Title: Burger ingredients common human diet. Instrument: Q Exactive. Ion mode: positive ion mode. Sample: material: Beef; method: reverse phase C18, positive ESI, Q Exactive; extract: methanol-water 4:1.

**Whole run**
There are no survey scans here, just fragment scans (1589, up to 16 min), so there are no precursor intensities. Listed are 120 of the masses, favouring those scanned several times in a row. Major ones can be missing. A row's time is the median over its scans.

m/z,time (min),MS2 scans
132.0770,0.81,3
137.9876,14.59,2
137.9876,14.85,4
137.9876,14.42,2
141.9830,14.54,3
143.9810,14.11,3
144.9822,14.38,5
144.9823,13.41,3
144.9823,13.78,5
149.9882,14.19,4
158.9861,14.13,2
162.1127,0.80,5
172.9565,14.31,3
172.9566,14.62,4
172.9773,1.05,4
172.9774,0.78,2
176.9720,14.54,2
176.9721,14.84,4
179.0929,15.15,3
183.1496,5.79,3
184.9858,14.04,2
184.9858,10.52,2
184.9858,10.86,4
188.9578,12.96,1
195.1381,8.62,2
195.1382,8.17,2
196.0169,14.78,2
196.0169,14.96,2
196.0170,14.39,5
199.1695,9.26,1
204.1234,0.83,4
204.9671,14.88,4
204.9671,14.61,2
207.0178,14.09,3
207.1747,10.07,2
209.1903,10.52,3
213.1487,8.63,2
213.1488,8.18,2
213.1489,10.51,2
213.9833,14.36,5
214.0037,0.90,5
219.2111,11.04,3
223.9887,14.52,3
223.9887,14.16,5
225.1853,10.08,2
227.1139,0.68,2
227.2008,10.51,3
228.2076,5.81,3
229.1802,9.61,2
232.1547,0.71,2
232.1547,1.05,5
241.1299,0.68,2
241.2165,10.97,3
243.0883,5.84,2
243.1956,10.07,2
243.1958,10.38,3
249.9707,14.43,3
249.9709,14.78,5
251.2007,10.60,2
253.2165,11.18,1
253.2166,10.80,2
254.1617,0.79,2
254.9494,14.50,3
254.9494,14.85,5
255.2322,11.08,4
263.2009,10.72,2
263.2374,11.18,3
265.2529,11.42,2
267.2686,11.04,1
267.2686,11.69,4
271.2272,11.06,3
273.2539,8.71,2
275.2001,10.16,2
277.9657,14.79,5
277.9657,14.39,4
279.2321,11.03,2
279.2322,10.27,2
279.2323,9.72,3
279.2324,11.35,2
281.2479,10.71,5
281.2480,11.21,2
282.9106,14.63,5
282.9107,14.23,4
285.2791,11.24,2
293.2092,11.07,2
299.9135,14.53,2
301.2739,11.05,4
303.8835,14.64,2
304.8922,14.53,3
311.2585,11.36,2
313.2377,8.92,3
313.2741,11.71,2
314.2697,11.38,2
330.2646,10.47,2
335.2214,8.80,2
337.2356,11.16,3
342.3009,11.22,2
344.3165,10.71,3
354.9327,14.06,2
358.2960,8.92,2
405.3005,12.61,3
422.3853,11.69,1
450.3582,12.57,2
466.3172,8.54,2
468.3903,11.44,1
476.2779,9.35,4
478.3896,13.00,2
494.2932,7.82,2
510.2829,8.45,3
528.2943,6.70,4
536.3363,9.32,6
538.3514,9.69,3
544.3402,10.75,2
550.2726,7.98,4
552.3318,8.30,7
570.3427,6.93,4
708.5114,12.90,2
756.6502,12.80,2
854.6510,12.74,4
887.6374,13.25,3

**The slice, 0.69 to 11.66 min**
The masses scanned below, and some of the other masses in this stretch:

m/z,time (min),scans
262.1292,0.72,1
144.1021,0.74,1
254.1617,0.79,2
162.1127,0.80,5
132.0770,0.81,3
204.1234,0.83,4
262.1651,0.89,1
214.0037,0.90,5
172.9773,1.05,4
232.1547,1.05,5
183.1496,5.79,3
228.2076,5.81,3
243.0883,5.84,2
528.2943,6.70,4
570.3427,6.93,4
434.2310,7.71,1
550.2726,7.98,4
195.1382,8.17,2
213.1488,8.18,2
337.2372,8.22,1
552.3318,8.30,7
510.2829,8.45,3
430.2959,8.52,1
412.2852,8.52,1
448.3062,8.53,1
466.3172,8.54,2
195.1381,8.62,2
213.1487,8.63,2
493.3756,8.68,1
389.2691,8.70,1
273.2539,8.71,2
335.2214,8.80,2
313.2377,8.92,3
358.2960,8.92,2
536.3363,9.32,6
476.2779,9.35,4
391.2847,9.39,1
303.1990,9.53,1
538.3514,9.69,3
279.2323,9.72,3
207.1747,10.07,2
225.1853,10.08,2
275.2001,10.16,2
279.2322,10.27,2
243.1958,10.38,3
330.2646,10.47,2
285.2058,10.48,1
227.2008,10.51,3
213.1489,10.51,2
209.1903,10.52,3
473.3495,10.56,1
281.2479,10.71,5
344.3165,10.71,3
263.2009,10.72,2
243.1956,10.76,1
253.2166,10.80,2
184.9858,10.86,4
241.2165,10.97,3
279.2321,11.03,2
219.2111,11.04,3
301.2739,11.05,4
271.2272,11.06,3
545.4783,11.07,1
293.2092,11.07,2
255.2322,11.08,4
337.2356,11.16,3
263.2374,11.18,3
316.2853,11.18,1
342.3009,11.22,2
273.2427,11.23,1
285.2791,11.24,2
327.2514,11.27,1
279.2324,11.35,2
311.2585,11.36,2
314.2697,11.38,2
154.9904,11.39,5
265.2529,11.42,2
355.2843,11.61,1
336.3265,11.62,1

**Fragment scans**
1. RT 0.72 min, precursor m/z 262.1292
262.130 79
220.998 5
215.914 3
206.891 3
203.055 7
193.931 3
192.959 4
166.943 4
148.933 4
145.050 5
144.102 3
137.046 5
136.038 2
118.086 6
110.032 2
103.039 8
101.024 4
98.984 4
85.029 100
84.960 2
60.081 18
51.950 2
[M+H]+ of CAR 4:1;O2, C11H19NO6 (rule-based lipid annotation).
Peak assignments:
- m/z 262.130 precursor
- m/z 203.055 C8H11O6+ loss of C3H9N
- m/z 145.050 C6H9O4+
- m/z 118.086 C5H12NO2+
- m/z 103.039 C4H7O3+
- m/z 85.029 C4H5O2+
- m/z 60.081 C3H10N+

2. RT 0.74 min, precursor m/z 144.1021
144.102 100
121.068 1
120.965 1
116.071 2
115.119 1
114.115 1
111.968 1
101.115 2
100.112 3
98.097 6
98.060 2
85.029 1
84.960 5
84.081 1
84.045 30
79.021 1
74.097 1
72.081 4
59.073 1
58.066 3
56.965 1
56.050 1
The ion is C7H14NO2+.
Peak assignments:
- m/z 144.102 precursor
- m/z 116.071 C5H10NO2+ loss of C2H4
- m/z 100.112 C6H14N+ loss of CO2
- m/z 98.097 C6H12N+ loss of CH2O2
- m/z 98.060 C5H8NO+ loss of C2H6O
- m/z 84.081 C5H10N+ loss of C2H4O2
- m/z 84.045 C4H6NO+ loss of C3H8O
- m/z 72.081 C4H10N+ loss of C3H4O2
- m/z 58.066 C3H8N+ loss of C4H6O2

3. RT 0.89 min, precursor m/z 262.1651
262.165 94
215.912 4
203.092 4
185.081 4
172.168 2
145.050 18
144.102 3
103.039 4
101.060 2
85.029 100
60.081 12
Fragments are those of a acylcarnitine. Mass fits CAR 5:0;O, C12H23NO5, as [M+H]+.
Peak assignments:
- m/z 262.165 precursor
- m/z 185.081 C9H13O4+
- m/z 145.050 C6H9O4+
- m/z 103.039 C4H7O3+
- m/z 85.029 C4H5O2+
- m/z 60.081 C3H10N+

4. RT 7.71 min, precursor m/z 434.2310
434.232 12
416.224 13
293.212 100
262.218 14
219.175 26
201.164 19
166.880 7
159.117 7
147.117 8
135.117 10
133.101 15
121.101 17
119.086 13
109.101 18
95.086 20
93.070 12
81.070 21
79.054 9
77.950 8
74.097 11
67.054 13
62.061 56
Lipid: LPE 15:3 (C20H36NO7P, [M+H]+).
Peak assignments:
- m/z 434.232 precursor
- m/z 293.212 C18H29O3+
- m/z 262.218 C17H28NO+
- m/z 219.175 C15H23O+
- m/z 201.164 C15H21+
- m/z 159.117 C12H15+
- m/z 147.117 C11H15+
- m/z 135.117 C10H15+
- m/z 133.101 C10H13+
- m/z 121.101 C9H13+
- m/z 119.086 C9H11+
- m/z 109.101 C8H13+
- m/z 95.086 C7H11+
- m/z 93.070 C7H9+
- m/z 81.070 C6H9+
- m/z 79.054 C6H7+
- m/z 74.097 C4H12N+
- m/z 67.054 C5H7+
- m/z 62.061 C2H8NO+

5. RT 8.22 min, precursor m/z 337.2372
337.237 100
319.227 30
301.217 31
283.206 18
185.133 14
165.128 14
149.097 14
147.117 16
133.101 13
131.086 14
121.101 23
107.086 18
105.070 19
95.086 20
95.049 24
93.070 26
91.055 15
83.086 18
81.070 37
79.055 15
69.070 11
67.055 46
The ion is C20H33O4+.
Peak assignments:
- m/z 337.237 precursor
- m/z 319.227 C20H31O3+ loss of H2O
- m/z 301.217 C20H29O2+ loss of 2 H2O
- m/z 283.206 C20H27O+ loss of 3 H2O
- m/z 185.133 C14H17+
- m/z 165.128 C11H17O+
- m/z 149.097 C10H13O+
- m/z 147.117 C11H15+
- m/z 133.101 C10H13+
- m/z 131.086 C10H11+
- m/z 121.101 C9H13+
- m/z 107.086 C8H11+
- m/z 105.070 C8H9+
- m/z 95.086 C7H11+
- m/z 95.049 C6H7O+
- m/z 93.070 C7H9+
- m/z 91.055 C7H7+
- m/z 83.086 C6H11+
- m/z 81.070 C6H9+
- m/z 79.055 C6H7+
- m/z 69.070 C5H9+
- m/z 67.055 C5H7+

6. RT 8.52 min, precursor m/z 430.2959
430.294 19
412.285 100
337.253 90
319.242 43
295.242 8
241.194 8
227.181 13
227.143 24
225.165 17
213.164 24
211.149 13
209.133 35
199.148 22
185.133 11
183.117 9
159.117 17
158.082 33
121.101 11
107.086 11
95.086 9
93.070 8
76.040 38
The ion is C26H40NO4+. Class: Steroids and steroid derivatives.
Peak assignments:
- m/z 430.294 precursor
- m/z 412.285 C26H38NO3+ loss of H2O
- m/z 337.253 C24H33O+ loss of C2H7NO3
- m/z 319.242 C24H31+
- m/z 295.242 C22H31+
- m/z 227.181 C17H23+
- m/z 227.143 C16H19O+
- m/z 225.165 C17H21+
- m/z 213.164 C16H21+
- m/z 211.149 C16H19+
- m/z 209.133 C16H17+
- m/z 199.148 C15H19+
- m/z 185.133 C14H17+
- m/z 183.117 C14H15+
- m/z 159.117 C12H15+
- m/z 158.082 C7H12NO3+
- m/z 121.101 C9H13+
- m/z 107.086 C8H11+
- m/z 95.086 C7H11+
- m/z 93.070 C7H9+
- m/z 76.040 C2H6NO2+

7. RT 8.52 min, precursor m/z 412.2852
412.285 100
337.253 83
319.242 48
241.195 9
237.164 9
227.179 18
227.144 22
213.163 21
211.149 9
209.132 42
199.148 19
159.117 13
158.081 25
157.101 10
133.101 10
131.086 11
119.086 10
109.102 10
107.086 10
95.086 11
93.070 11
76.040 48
The ion is C26H38NO3+. Class: Steroids and steroid derivatives. May be an in-source fragment.
Peak assignments:
- m/z 412.285 precursor
- m/z 337.253 C24H33O+ loss of C2H5NO2
- m/z 319.242 C24H31+ loss of C2H7NO3
- m/z 241.195 C18H25+
- m/z 237.164 C18H21+
- m/z 227.179 C17H23+
- m/z 227.144 C16H19O+
- m/z 213.163 C16H21+
- m/z 211.149 C16H19+
- m/z 209.132 C16H17+
- m/z 199.148 C15H19+
- m/z 159.117 C12H15+
- m/z 158.081 C7H12NO3+
- m/z 157.101 C12H13+
- m/z 133.101 C10H13+
- m/z 131.086 C10H11+
- m/z 119.086 C9H11+
- m/z 109.102 C8H13+
- m/z 107.086 C8H11+
- m/z 95.086 C7H11+
- m/z 93.070 C7H9+
- m/z 76.040 C2H6NO2+

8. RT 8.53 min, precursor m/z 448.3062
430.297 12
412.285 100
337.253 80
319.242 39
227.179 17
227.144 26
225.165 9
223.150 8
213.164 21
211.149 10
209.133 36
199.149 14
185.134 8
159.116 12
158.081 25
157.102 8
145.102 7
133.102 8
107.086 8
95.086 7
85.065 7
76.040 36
glycocholic acid, C26H43NO6, [M+H-H2O]+, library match (level 2). SMILES CC(CCC(O)=NCC(=O)O)C1CCC2C3C(O)CC4CC(O)CCC4(C)C3CC(O)C12C. Compound class: Steroids and steroid derivatives.
Peak assignments:
- m/z 430.297 C26H40NO4+ loss of H2O
- m/z 412.285 C26H38NO3+ loss of 2 H2O
- m/z 337.253 C24H33O+
- m/z 319.242 C24H31+
- m/z 227.144 C16H19O+
- m/z 213.164 C16H21+
- m/z 211.149 C16H19+
- m/z 209.133 C16H17+
- m/z 199.149 C15H19+
- m/z 185.134 C14H17+
- m/z 158.081 C7H12NO3+ (*C(C)CCC(O)=NCC(=O)O)
- m/z 157.102 C12H13+
- m/z 145.102 C11H13+
- m/z 133.102 C10H13+
- m/z 107.086 C8H11+
- m/z 95.086 C7H11+
- m/z 85.065 C5H9O+
- m/z 76.040 C2H6NO2+

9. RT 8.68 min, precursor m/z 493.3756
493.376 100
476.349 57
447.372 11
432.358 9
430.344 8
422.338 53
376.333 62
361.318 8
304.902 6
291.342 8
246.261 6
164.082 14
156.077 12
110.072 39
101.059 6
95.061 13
Likely formula C27H48N4O4 ([M+H]+, ion C27H49N4O4+).
Peak assignments:
- m/z 493.376 precursor
- m/z 476.349 C27H46N3O4+ loss of NH3
- m/z 432.358 C26H46N3O2+ loss of CH3NO2
- m/z 430.344 C26H44N3O2+ loss of CH5NO2
- m/z 422.338 C24H44N3O3+ loss of C3H5NO
- m/z 376.333 C23H42N3O+
- m/z 361.318 C18H41N4O3+
- m/z 164.082 C8H10N3O+
- m/z 156.077 C6H10N3O2+
- m/z 110.072 C5H8N3+
- m/z 95.061 C5H7N2+
Chance of each structure for C27H48N4O4 [M+H]+:
- CCCCCCCCCCCCCCCCCC(=O)n1cnc(CC(NC(=O)CCN)C(=O)O)c1 (7%)
- CCCCCCCCCCCCCCCCCC(=O)NCCC(=O)NC(Cc1cnc[nH]1)C(=O)O (3%)
- none of these (90%)

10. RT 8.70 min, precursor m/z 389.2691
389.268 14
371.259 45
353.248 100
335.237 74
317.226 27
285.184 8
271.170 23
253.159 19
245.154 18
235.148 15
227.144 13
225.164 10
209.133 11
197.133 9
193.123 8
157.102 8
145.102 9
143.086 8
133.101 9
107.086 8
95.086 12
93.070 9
The ion is C24H37O4+. Class: Steroids and steroid derivatives.
Peak assignments:
- m/z 389.268 precursor
- m/z 371.259 C24H35O3+ loss of H2O
- m/z 353.248 C24H33O2+ loss of 2 H2O
- m/z 335.237 C24H31O+ loss of 3 H2O
- m/z 317.226 C24H29+
- m/z 285.184 C19H25O2+
- m/z 271.170 C18H23O2+
- m/z 245.154 C16H21O2+
- m/z 227.144 C16H19O+
- m/z 225.164 C17H21+
- m/z 209.133 C16H17+
- m/z 197.133 C15H17+
- m/z 193.123 C12H17O2+
- m/z 157.102 C12H13+
- m/z 145.102 C11H13+
- m/z 143.086 C11H11+
- m/z 133.101 C10H13+
- m/z 107.086 C8H11+
- m/z 95.086 C7H11+
- m/z 93.070 C7H9+

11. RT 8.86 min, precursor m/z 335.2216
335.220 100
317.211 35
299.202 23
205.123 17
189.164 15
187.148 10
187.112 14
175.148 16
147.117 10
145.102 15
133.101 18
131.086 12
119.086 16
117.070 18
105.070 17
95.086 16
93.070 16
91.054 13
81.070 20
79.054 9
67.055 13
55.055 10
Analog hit: FA 20:4;O | [M+H-H2O]+ | delta +31.9898 | +O2. Ion formula C20H31O4+. The scaffold is a hypothesis.
Peak assignments:
- m/z 335.220 precursor
- m/z 317.211 C20H29O3+ loss of H2O
- m/z 299.202 C20H27O2+ loss of 2 H2O
- m/z 205.123 C13H17O2+
- m/z 189.164 C14H21+
- m/z 187.148 C14H19+
- m/z 187.112 C13H15O+
- m/z 175.148 C13H19+
- m/z 147.117 C11H15+
- m/z 145.102 C11H13+
- m/z 133.101 C10H13+
- m/z 131.086 C10H11+
- m/z 119.086 C9H11+
- m/z 117.070 C9H9+
- m/z 105.070 C8H9+
- m/z 95.086 C7H11+
- m/z 93.070 C7H9+
- m/z 91.054 C7H7+
- m/z 81.070 C6H9+
- m/z 79.054 C6H7+
- m/z 67.055 C5H7+
- m/z 55.055 C4H7+

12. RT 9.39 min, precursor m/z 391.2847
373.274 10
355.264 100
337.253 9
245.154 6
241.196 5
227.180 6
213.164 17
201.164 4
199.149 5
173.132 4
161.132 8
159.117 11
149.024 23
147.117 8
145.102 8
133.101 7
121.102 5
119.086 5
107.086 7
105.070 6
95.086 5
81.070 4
[M+H-H2O]+ of cholic acid (C24H40O5); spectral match. C1C(O)CCC2(C)C1CC(O)C1C2CC(O)C2(C)C(C(C)CCC(=O)O)CCC12. Compound class: Lipids and lipid-like molecules / Steroids and steroid derivatives.
Peak assignments:
- m/z 373.274 C24H37O3+ loss of H2O
- m/z 355.264 C24H35O2+ loss of 2 H2O
- m/z 337.253 C24H33O+ loss of 3 H2O
- m/z 245.154 C16H21O2+
- m/z 241.196 C18H25+
- m/z 227.180 C17H23+
- m/z 213.164 C16H21+
- m/z 201.164 C15H21+
- m/z 199.149 C15H19+
- m/z 173.132 C13H17+
- m/z 161.132 C12H17+
- m/z 159.117 C12H15+
- m/z 149.024 C8H5O3+
- m/z 147.117 C11H15+
- m/z 145.102 C11H13+
- m/z 133.101 C10H13+
- m/z 121.102 C9H13+
- m/z 119.086 C9H11+
- m/z 107.086 C8H11+
- m/z 105.070 C8H9+
- m/z 95.086 C7H11+
- m/z 81.070 C6H9+

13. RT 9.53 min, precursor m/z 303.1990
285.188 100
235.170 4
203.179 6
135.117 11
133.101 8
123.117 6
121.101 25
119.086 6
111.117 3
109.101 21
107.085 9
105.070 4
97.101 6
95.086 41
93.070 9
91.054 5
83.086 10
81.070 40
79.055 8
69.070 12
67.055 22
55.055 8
Ion formula probably C16H31O3S+.
Peak assignments:
- m/z 285.188 C16H29O2S+ loss of H2O
- m/z 203.179 C15H23+
- m/z 135.117 C10H15+
- m/z 133.101 C10H13+
- m/z 123.117 C9H15+
- m/z 121.101 C9H13+
- m/z 119.086 C9H11+
- m/z 109.101 C8H13+
- m/z 107.085 C8H11+
- m/z 105.070 C8H9+
- m/z 97.101 C7H13+
- m/z 95.086 C7H11+
- m/z 93.070 C7H9+
- m/z 91.054 C7H7+
- m/z 83.086 C6H11+
- m/z 81.070 C6H9+
- m/z 79.055 C6H7+
- m/z 69.070 C5H9+
- m/z 67.055 C5H7+
- m/z 55.055 C4H7+

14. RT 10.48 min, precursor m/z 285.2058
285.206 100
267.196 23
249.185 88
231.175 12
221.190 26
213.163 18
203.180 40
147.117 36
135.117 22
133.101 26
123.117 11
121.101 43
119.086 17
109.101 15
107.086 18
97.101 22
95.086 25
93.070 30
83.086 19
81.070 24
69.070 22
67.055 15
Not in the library, but it fragments like Acaranoic acid (CCCCCCCCCCC1CC(C(=O)O)C(C)C(=O)O1) offset by -14.0157 = -CH2. So [M+H]+ of C16H28O4. Reads as one CH2 fewer (demethylated form or lower homolog). Treat the relationship as a lead only.
Peak assignments:
- m/z 285.206 precursor
- m/z 267.196 C16H27O3+ loss of H2O
- m/z 249.185 C16H25O2+ loss of 2 H2O
- m/z 231.175 C16H23O+ loss of 3 H2O
- m/z 221.190 C15H25O+ loss of CH2O2 + H2O
- m/z 203.180 C15H23+
- m/z 147.117 C11H15+
- m/z 135.117 C10H15+
- m/z 133.101 C10H13+
- m/z 123.117 C9H15+
- m/z 121.101 C9H13+
- m/z 119.086 C9H11+
- m/z 109.101 C8H13+
- m/z 107.086 C8H11+
- m/z 97.101 C7H13+
- m/z 95.086 C7H11+
- m/z 93.070 C7H9+
- m/z 83.086 C6H11+
- m/z 81.070 C6H9+
- m/z 69.070 C5H9+
- m/z 67.055 C5H7+

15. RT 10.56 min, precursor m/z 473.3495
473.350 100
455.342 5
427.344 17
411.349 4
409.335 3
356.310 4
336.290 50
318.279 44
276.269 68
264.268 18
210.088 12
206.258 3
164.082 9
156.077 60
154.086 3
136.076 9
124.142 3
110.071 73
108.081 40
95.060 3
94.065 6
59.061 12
The ion is C27H45N4O3+. Class: Carboxylic acids and derivatives.
Peak assignments:
- m/z 473.350 precursor
- m/z 427.344 C26H43N4O+ loss of CH2O2
- m/z 411.349 C26H43N4+ loss of CH2O3
- m/z 336.290 C21H38NO2+
- m/z 318.279 C21H36NO+
- m/z 276.269 C19H34N+
- m/z 264.268 C18H34N+
- m/z 210.088 C9H12N3O3+
- m/z 164.082 C8H10N3O+
- m/z 156.077 C6H10N3O2+
- m/z 136.076 C8H10NO+
- m/z 110.071 C5H8N3+
- m/z 108.081 C7H10N+
- m/z 95.060 C5H7N2+
- m/z 94.065 C6H8N+
- m/z 59.061 C2H7N2+

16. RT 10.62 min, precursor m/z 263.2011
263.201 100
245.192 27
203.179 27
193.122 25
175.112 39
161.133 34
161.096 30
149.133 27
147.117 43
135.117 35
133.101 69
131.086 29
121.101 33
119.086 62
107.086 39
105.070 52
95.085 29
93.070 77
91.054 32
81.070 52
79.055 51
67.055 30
The ion is C17H27O2+.
Peak assignments:
- m/z 263.201 precursor
- m/z 203.179 C15H23+ loss of C2H4O2
- m/z 193.122 C12H17O2+ loss of C5H10
- m/z 175.112 C12H15O+ loss of C5H12O
- m/z 161.133 C12H17+
- m/z 161.096 C11H13O+
- m/z 149.133 C11H17+
- m/z 147.117 C11H15+
- m/z 135.117 C10H15+
- m/z 133.101 C10H13+
- m/z 131.086 C10H11+
- m/z 121.101 C9H13+
- m/z 119.086 C9H11+
- m/z 107.086 C8H11+
- m/z 105.070 C8H9+
- m/z 95.085 C7H11+
- m/z 93.070 C7H9+
- m/z 91.054 C7H7+
- m/z 81.070 C6H9+
- m/z 79.055 C6H7+
- m/z 67.055 C5H7+

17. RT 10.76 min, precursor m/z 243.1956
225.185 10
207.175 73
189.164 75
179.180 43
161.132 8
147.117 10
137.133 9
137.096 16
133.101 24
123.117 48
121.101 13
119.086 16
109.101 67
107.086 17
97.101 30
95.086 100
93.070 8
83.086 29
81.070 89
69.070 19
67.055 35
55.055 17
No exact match. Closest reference: Nephrosteranic acid, CCCCCCCCCCCC1OC(=O)C(C)C1C(=O)O ([M+H]+ 299.2217), shifted by -56.0262 (-C3H4O). That gives C14H26O3 ([M+H]+). The formula is firmer than the structure.
Peak assignments:
- m/z 225.185 C14H25O2+ loss of H2O
- m/z 207.175 C14H23O+ loss of 2 H2O
- m/z 189.164 C14H21+ loss of 3 H2O
- m/z 179.180 C13H23+ loss of CH2O2 + H2O
- m/z 161.132 C12H17+
- m/z 147.117 C11H15+
- m/z 137.133 C10H17+
- m/z 133.101 C10H13+
- m/z 123.117 C9H15+
- m/z 121.101 C9H13+
- m/z 119.086 C9H11+
- m/z 109.101 C8H13+
- m/z 107.086 C8H11+
- m/z 97.101 C7H13+
- m/z 95.086 C7H11+
- m/z 93.070 C7H9+
- m/z 83.086 C6H11+
- m/z 81.070 C6H9+
- m/z 69.070 C5H9+
- m/z 67.055 C5H7+
- m/z 55.055 C4H7+

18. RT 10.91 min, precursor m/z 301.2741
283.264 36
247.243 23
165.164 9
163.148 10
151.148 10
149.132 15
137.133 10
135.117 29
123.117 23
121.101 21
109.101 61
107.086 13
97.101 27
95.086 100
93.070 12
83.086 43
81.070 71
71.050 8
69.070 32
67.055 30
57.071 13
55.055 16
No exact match. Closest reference: FA 18:2;O ([M+H]+ 297.2424), shifted by +4.0313 (+H4). Ion C18H37O3+, neutral C18H36O3. Reads as four more hydrogens. The formula is firmer than the structure.
Peak assignments:
- m/z 283.264 C18H35O2+ loss of H2O
- m/z 247.243 C18H31+ loss of 3 H2O
- m/z 165.164 C12H21+
- m/z 163.148 C12H19+
- m/z 151.148 C11H19+
- m/z 149.132 C11H17+
- m/z 137.133 C10H17+
- m/z 135.117 C10H15+
- m/z 123.117 C9H15+
- m/z 121.101 C9H13+
- m/z 109.101 C8H13+
- m/z 107.086 C8H11+
- m/z 97.101 C7H13+
- m/z 95.086 C7H11+
- m/z 93.070 C7H9+
- m/z 83.086 C6H11+
- m/z 81.070 C6H9+
- m/z 71.050 C4H7O+
- m/z 69.070 C5H9+
- m/z 67.055 C5H7+
- m/z 57.071 C4H9+
- m/z 55.055 C4H7+

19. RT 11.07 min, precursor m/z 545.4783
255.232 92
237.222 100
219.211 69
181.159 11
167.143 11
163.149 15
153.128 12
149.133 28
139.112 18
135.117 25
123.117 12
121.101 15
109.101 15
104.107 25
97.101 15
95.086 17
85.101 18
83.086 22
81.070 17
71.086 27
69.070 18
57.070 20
The ion is C32H65O6+. Class: Fatty Acyls.
Peak assignments:
- m/z 255.232 C16H31O2+
- m/z 237.222 C16H29O+
- m/z 219.211 C16H27+
- m/z 181.159 C12H21O+
- m/z 167.143 C11H19O+
- m/z 163.149 C12H19+
- m/z 153.128 C10H17O+
- m/z 149.133 C11H17+
- m/z 139.112 C9H15O+
- m/z 135.117 C10H15+
- m/z 123.117 C9H15+
- m/z 121.101 C9H13+
- m/z 109.101 C8H13+
- m/z 97.101 C7H13+
- m/z 95.086 C7H11+
- m/z 85.101 C6H13+
- m/z 83.086 C6H11+
- m/z 81.070 C6H9+
- m/z 71.086 C5H11+
- m/z 69.070 C5H9+
- m/z 57.070 C4H9+

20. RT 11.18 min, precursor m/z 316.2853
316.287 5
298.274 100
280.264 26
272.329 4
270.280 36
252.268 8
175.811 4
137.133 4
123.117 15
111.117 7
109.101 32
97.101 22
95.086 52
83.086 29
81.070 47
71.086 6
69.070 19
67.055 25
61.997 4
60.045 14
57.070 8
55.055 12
Likely formula C18H37NO3 ([M+H]+, ion C18H38NO3+).
Peak assignments:
- m/z 316.287 precursor
- m/z 298.274 C18H36NO2+ loss of H2O
- m/z 280.264 C18H34NO+ loss of 2 H2O
- m/z 270.280 C17H36NO+ loss of CH2O2
- m/z 137.133 C10H17+
- m/z 123.117 C9H15+
- m/z 111.117 C8H15+
- m/z 109.101 C8H13+
- m/z 97.101 C7H13+
- m/z 95.086 C7H11+
- m/z 83.086 C6H11+
- m/z 81.070 C6H9+
- m/z 71.086 C5H11+
- m/z 69.070 C5H9+
- m/z 67.055 C5H7+
- m/z 60.045 C2H6NO+
- m/z 57.070 C4H9+
- m/z 55.055 C4H7+

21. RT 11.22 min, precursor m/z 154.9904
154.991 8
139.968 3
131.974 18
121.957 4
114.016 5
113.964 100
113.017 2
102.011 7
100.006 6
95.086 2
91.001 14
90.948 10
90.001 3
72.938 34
Likely iron adduct ion: FeC4H7N2O+.

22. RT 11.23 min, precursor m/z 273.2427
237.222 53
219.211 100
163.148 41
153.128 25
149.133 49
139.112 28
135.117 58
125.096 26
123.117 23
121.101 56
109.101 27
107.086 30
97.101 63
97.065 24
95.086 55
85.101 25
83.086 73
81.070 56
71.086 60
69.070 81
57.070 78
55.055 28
Likely formula C16H32O3 ([M+H]+, ion C16H33O3+). Class: Fatty Acyls.
Peak assignments:
- m/z 237.222 C16H29O+ loss of 2 H2O
- m/z 219.211 C16H27+ loss of 3 H2O
- m/z 149.133 C11H17+
- m/z 139.112 C9H15O+
- m/z 135.117 C10H15+
- m/z 125.096 C8H13O+
- m/z 123.117 C9H15+
- m/z 121.101 C9H13+
- m/z 109.101 C8H13+
- m/z 107.086 C8H11+
- m/z 97.101 C7H13+
- m/z 97.065 C6H9O+
- m/z 95.086 C7H11+
- m/z 85.101 C6H13+
- m/z 83.086 C6H11+
- m/z 81.070 C6H9+
- m/z 71.086 C5H11+
- m/z 69.070 C5H9+
- m/z 57.070 C4H9+
- m/z 55.055 C4H7+

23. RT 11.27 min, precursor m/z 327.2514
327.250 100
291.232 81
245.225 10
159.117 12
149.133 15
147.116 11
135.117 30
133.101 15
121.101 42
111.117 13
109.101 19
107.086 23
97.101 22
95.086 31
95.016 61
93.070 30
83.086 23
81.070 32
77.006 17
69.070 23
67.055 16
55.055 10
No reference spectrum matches. No confident formula. By mass alone: 149.133 C11H17+, 135.117 C10H15+, 121.101 C9H13+, 111.117 C8H15+, 109.101 C8H13+, 107.086 C8H11+, 97.101 C7H13+, 95.086 C7H11+, 93.070 C7H9+, 83.086 C6H11+, 81.070 C6H9+, 69.070 C5H9+, 67.055 C5H7+, 55.055 C4H7+.

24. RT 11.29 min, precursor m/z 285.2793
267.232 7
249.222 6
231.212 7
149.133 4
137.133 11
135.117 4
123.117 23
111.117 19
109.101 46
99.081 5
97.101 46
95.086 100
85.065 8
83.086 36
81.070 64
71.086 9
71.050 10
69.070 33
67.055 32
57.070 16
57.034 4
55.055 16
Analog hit: FA 22:1 | [M+H]+ | delta -54.0470 | -C4H6. Formula C18H36O2, [M+H]+. The scaffold is a hypothesis.
Peak assignments:
- m/z 149.133 C11H17+
- m/z 137.133 C10H17+
- m/z 135.117 C10H15+
- m/z 123.117 C9H15+
- m/z 111.117 C8H15+
- m/z 109.101 C8H13+
- m/z 99.081 C6H11O+
- m/z 97.101 C7H13+
- m/z 95.086 C7H11+
- m/z 85.065 C5H9O+
- m/z 83.086 C6H11+
- m/z 81.070 C6H9+
- m/z 71.086 C5H11+
- m/z 71.050 C4H7O+
- m/z 69.070 C5H9+
- m/z 67.055 C5H7+
- m/z 57.070 C4H9+
- m/z 57.034 C3H5O+
- m/z 55.055 C4H7+

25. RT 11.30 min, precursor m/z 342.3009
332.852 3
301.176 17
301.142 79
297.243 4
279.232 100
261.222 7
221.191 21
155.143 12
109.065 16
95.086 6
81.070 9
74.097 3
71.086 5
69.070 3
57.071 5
Ion formula probably C20H40NO3+.
Peak assignments:
- m/z 297.243 C18H33O3+ loss of C2H7N
- m/z 279.232 C18H31O2+
- m/z 261.222 C18H29O+
- m/z 155.143 C10H19O+
- m/z 109.065 C7H9O+
- m/z 95.086 C7H11+
- m/z 81.070 C6H9+
- m/z 71.086 C5H11+
- m/z 57.071 C4H9+

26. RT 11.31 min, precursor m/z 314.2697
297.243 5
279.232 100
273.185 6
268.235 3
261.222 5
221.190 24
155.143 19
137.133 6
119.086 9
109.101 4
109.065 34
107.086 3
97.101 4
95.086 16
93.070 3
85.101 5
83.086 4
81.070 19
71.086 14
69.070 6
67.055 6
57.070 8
Ion formula probably C18H36NO3+.
Peak assignments:
- m/z 297.243 C18H33O3+ loss of NH3
- m/z 279.232 C18H31O2+ loss of H2O + NH3
- m/z 261.222 C18H29O+ loss of 2 H2O + NH3
- m/z 221.190 C15H25O+
- m/z 155.143 C10H19O+
- m/z 137.133 C10H17+
- m/z 119.086 C9H11+
- m/z 109.065 C7H9O+
- m/z 97.101 C7H13+
- m/z 95.086 C7H11+
- m/z 85.101 C6H13+
- m/z 83.086 C6H11+
- m/z 81.070 C6H9+
- m/z 71.086 C5H11+
- m/z 69.070 C5H9+
- m/z 67.055 C5H7+
- m/z 57.070 C4H9+

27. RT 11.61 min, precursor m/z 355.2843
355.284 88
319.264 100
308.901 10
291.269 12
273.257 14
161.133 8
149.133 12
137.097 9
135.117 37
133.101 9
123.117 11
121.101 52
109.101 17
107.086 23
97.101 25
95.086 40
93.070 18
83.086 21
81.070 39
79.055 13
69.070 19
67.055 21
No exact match. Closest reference: FA 18:2;O ([M+H]+ 297.2424), shifted by +58.0419 (+C3H6O). Ion C21H39O4+, neutral C21H38O4. Treat the relationship as a lead only.
Peak assignments:
- m/z 355.284 precursor
- m/z 319.264 C21H35O2+ loss of 2 H2O
- m/z 161.133 C12H17+
- m/z 149.133 C11H17+
- m/z 137.097 C9H13O+
- m/z 135.117 C10H15+
- m/z 133.101 C10H13+
- m/z 123.117 C9H15+
- m/z 121.101 C9H13+
- m/z 109.101 C8H13+
- m/z 107.086 C8H11+
- m/z 97.101 C7H13+
- m/z 95.086 C7H11+
- m/z 93.070 C7H9+
- m/z 83.086 C6H11+
- m/z 81.070 C6H9+
- m/z 79.055 C6H7+
- m/z 69.070 C5H9+
- m/z 67.055 C5H7+

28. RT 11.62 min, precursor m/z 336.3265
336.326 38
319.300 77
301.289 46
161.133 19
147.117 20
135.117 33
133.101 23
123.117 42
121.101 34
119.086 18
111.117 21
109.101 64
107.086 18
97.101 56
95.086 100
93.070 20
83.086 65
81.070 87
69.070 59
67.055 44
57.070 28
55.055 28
The ion is C22H42NO+.
Peak assignments:
- m/z 336.326 precursor
- m/z 319.300 C22H39O+ loss of NH3
- m/z 301.289 C22H37+ loss of H2O + NH3
- m/z 161.133 C12H17+
- m/z 147.117 C11H15+
- m/z 135.117 C10H15+
- m/z 133.101 C10H13+
- m/z 123.117 C9H15+
- m/z 121.101 C9H13+
- m/z 119.086 C9H11+
- m/z 111.117 C8H15+
- m/z 109.101 C8H13+
- m/z 107.086 C8H11+
- m/z 97.101 C7H13+
- m/z 95.086 C7H11+
- m/z 93.070 C7H9+
- m/z 83.086 C6H11+
- m/z 81.070 C6H9+
- m/z 69.070 C5H9+
- m/z 67.055 C5H7+
- m/z 57.070 C4H9+
- m/z 55.055 C4H7+

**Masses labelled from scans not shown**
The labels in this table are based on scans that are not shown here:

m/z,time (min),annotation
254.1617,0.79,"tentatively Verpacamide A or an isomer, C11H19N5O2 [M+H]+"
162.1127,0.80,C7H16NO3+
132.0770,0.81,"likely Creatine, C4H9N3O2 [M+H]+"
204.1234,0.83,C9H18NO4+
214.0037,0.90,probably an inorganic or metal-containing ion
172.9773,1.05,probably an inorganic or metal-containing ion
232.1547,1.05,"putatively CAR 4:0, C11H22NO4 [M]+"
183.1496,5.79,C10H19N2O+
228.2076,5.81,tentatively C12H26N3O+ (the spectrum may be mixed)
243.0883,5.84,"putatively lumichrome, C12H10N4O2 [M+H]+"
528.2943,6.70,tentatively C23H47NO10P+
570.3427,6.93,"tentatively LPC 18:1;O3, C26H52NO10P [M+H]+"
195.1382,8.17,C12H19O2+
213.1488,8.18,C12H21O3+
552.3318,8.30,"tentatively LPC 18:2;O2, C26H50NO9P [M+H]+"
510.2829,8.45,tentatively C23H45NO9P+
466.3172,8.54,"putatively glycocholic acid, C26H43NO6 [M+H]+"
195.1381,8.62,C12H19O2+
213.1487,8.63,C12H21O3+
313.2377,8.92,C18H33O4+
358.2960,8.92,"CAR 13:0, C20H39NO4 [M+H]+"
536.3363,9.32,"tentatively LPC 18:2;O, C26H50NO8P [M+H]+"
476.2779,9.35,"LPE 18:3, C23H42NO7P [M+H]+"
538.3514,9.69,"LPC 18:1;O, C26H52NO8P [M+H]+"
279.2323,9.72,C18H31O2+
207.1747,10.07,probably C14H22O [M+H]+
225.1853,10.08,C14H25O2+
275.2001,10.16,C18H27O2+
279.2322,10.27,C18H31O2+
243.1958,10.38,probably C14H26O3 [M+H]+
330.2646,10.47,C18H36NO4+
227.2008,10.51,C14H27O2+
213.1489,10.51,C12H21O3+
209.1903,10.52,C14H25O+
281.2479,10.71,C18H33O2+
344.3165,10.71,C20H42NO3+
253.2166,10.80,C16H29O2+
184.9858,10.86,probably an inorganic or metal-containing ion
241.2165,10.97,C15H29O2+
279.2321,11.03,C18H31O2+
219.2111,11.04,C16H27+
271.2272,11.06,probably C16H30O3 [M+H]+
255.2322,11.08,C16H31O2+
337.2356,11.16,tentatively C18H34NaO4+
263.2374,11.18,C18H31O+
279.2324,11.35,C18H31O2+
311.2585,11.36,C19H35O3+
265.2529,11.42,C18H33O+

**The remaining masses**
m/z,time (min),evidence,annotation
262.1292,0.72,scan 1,"CAR 4:1;O2, C11H19NO6 [M+H]+"
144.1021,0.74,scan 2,C7H14NO2+
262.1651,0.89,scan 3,"CAR 5:0;O, C12H23NO5 [M+H]+"
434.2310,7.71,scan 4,"LPE 15:3, C20H36NO7P [M+H]+"
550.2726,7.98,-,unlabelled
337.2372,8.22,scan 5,C20H33O4+
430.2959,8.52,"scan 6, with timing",probably [M+H-2H2O]+ of the molecule that gives 466.3172 (putatively glycocholic acid)
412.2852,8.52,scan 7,C26H38NO3+
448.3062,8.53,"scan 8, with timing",probably [M+H-H2O]+ of the molecule that gives 466.3172 (putatively glycocholic acid)
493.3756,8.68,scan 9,probably C27H48N4O4 [M+H]+
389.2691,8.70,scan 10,C24H37O4+
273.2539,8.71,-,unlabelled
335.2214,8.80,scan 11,C20H31O4+
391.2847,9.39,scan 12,"putatively cholic acid, C24H40O5 [M+H-H2O]+"
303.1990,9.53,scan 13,tentatively C16H31O3S+
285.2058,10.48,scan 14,probably C16H28O4 [M+H]+
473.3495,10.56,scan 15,C27H45N4O3+
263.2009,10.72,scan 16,C17H27O2+
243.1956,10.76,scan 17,probably C14H26O3 [M+H]+
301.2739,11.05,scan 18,probably C18H36O3 [M+H]+
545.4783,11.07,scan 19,C32H65O6+
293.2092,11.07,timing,probably [M+Na]+ of the molecule that gives 271.2272 (C16H30O3)
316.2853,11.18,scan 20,probably C18H37NO3 [M+H]+
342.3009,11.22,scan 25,tentatively C20H40NO3+
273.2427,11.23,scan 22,probably C16H32O3 [M+H]+
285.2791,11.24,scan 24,probably C18H36O2 [M+H]+
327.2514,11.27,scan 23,unlabelled
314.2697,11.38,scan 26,tentatively C18H36NO3+
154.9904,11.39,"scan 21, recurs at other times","probably an iron adduct ion (perhaps background, or a peak's tail)"
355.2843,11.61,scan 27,probably C21H38O4 [M+H]+
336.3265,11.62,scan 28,C22H42NO+

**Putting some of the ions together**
- At 8.54 min, 3 masses probably come from one molecule, putatively glycocholic acid (C26H43NO6): 466.3172 [M+H]+, 448.3062 [M+H-H2O]+ and 430.2959 [M+H-2H2O]+.
- At 11.06 min, 2 masses probably come from one molecule, C16H30O3: 271.2272 [M+H]+ and 293.2092 [M+Na]+.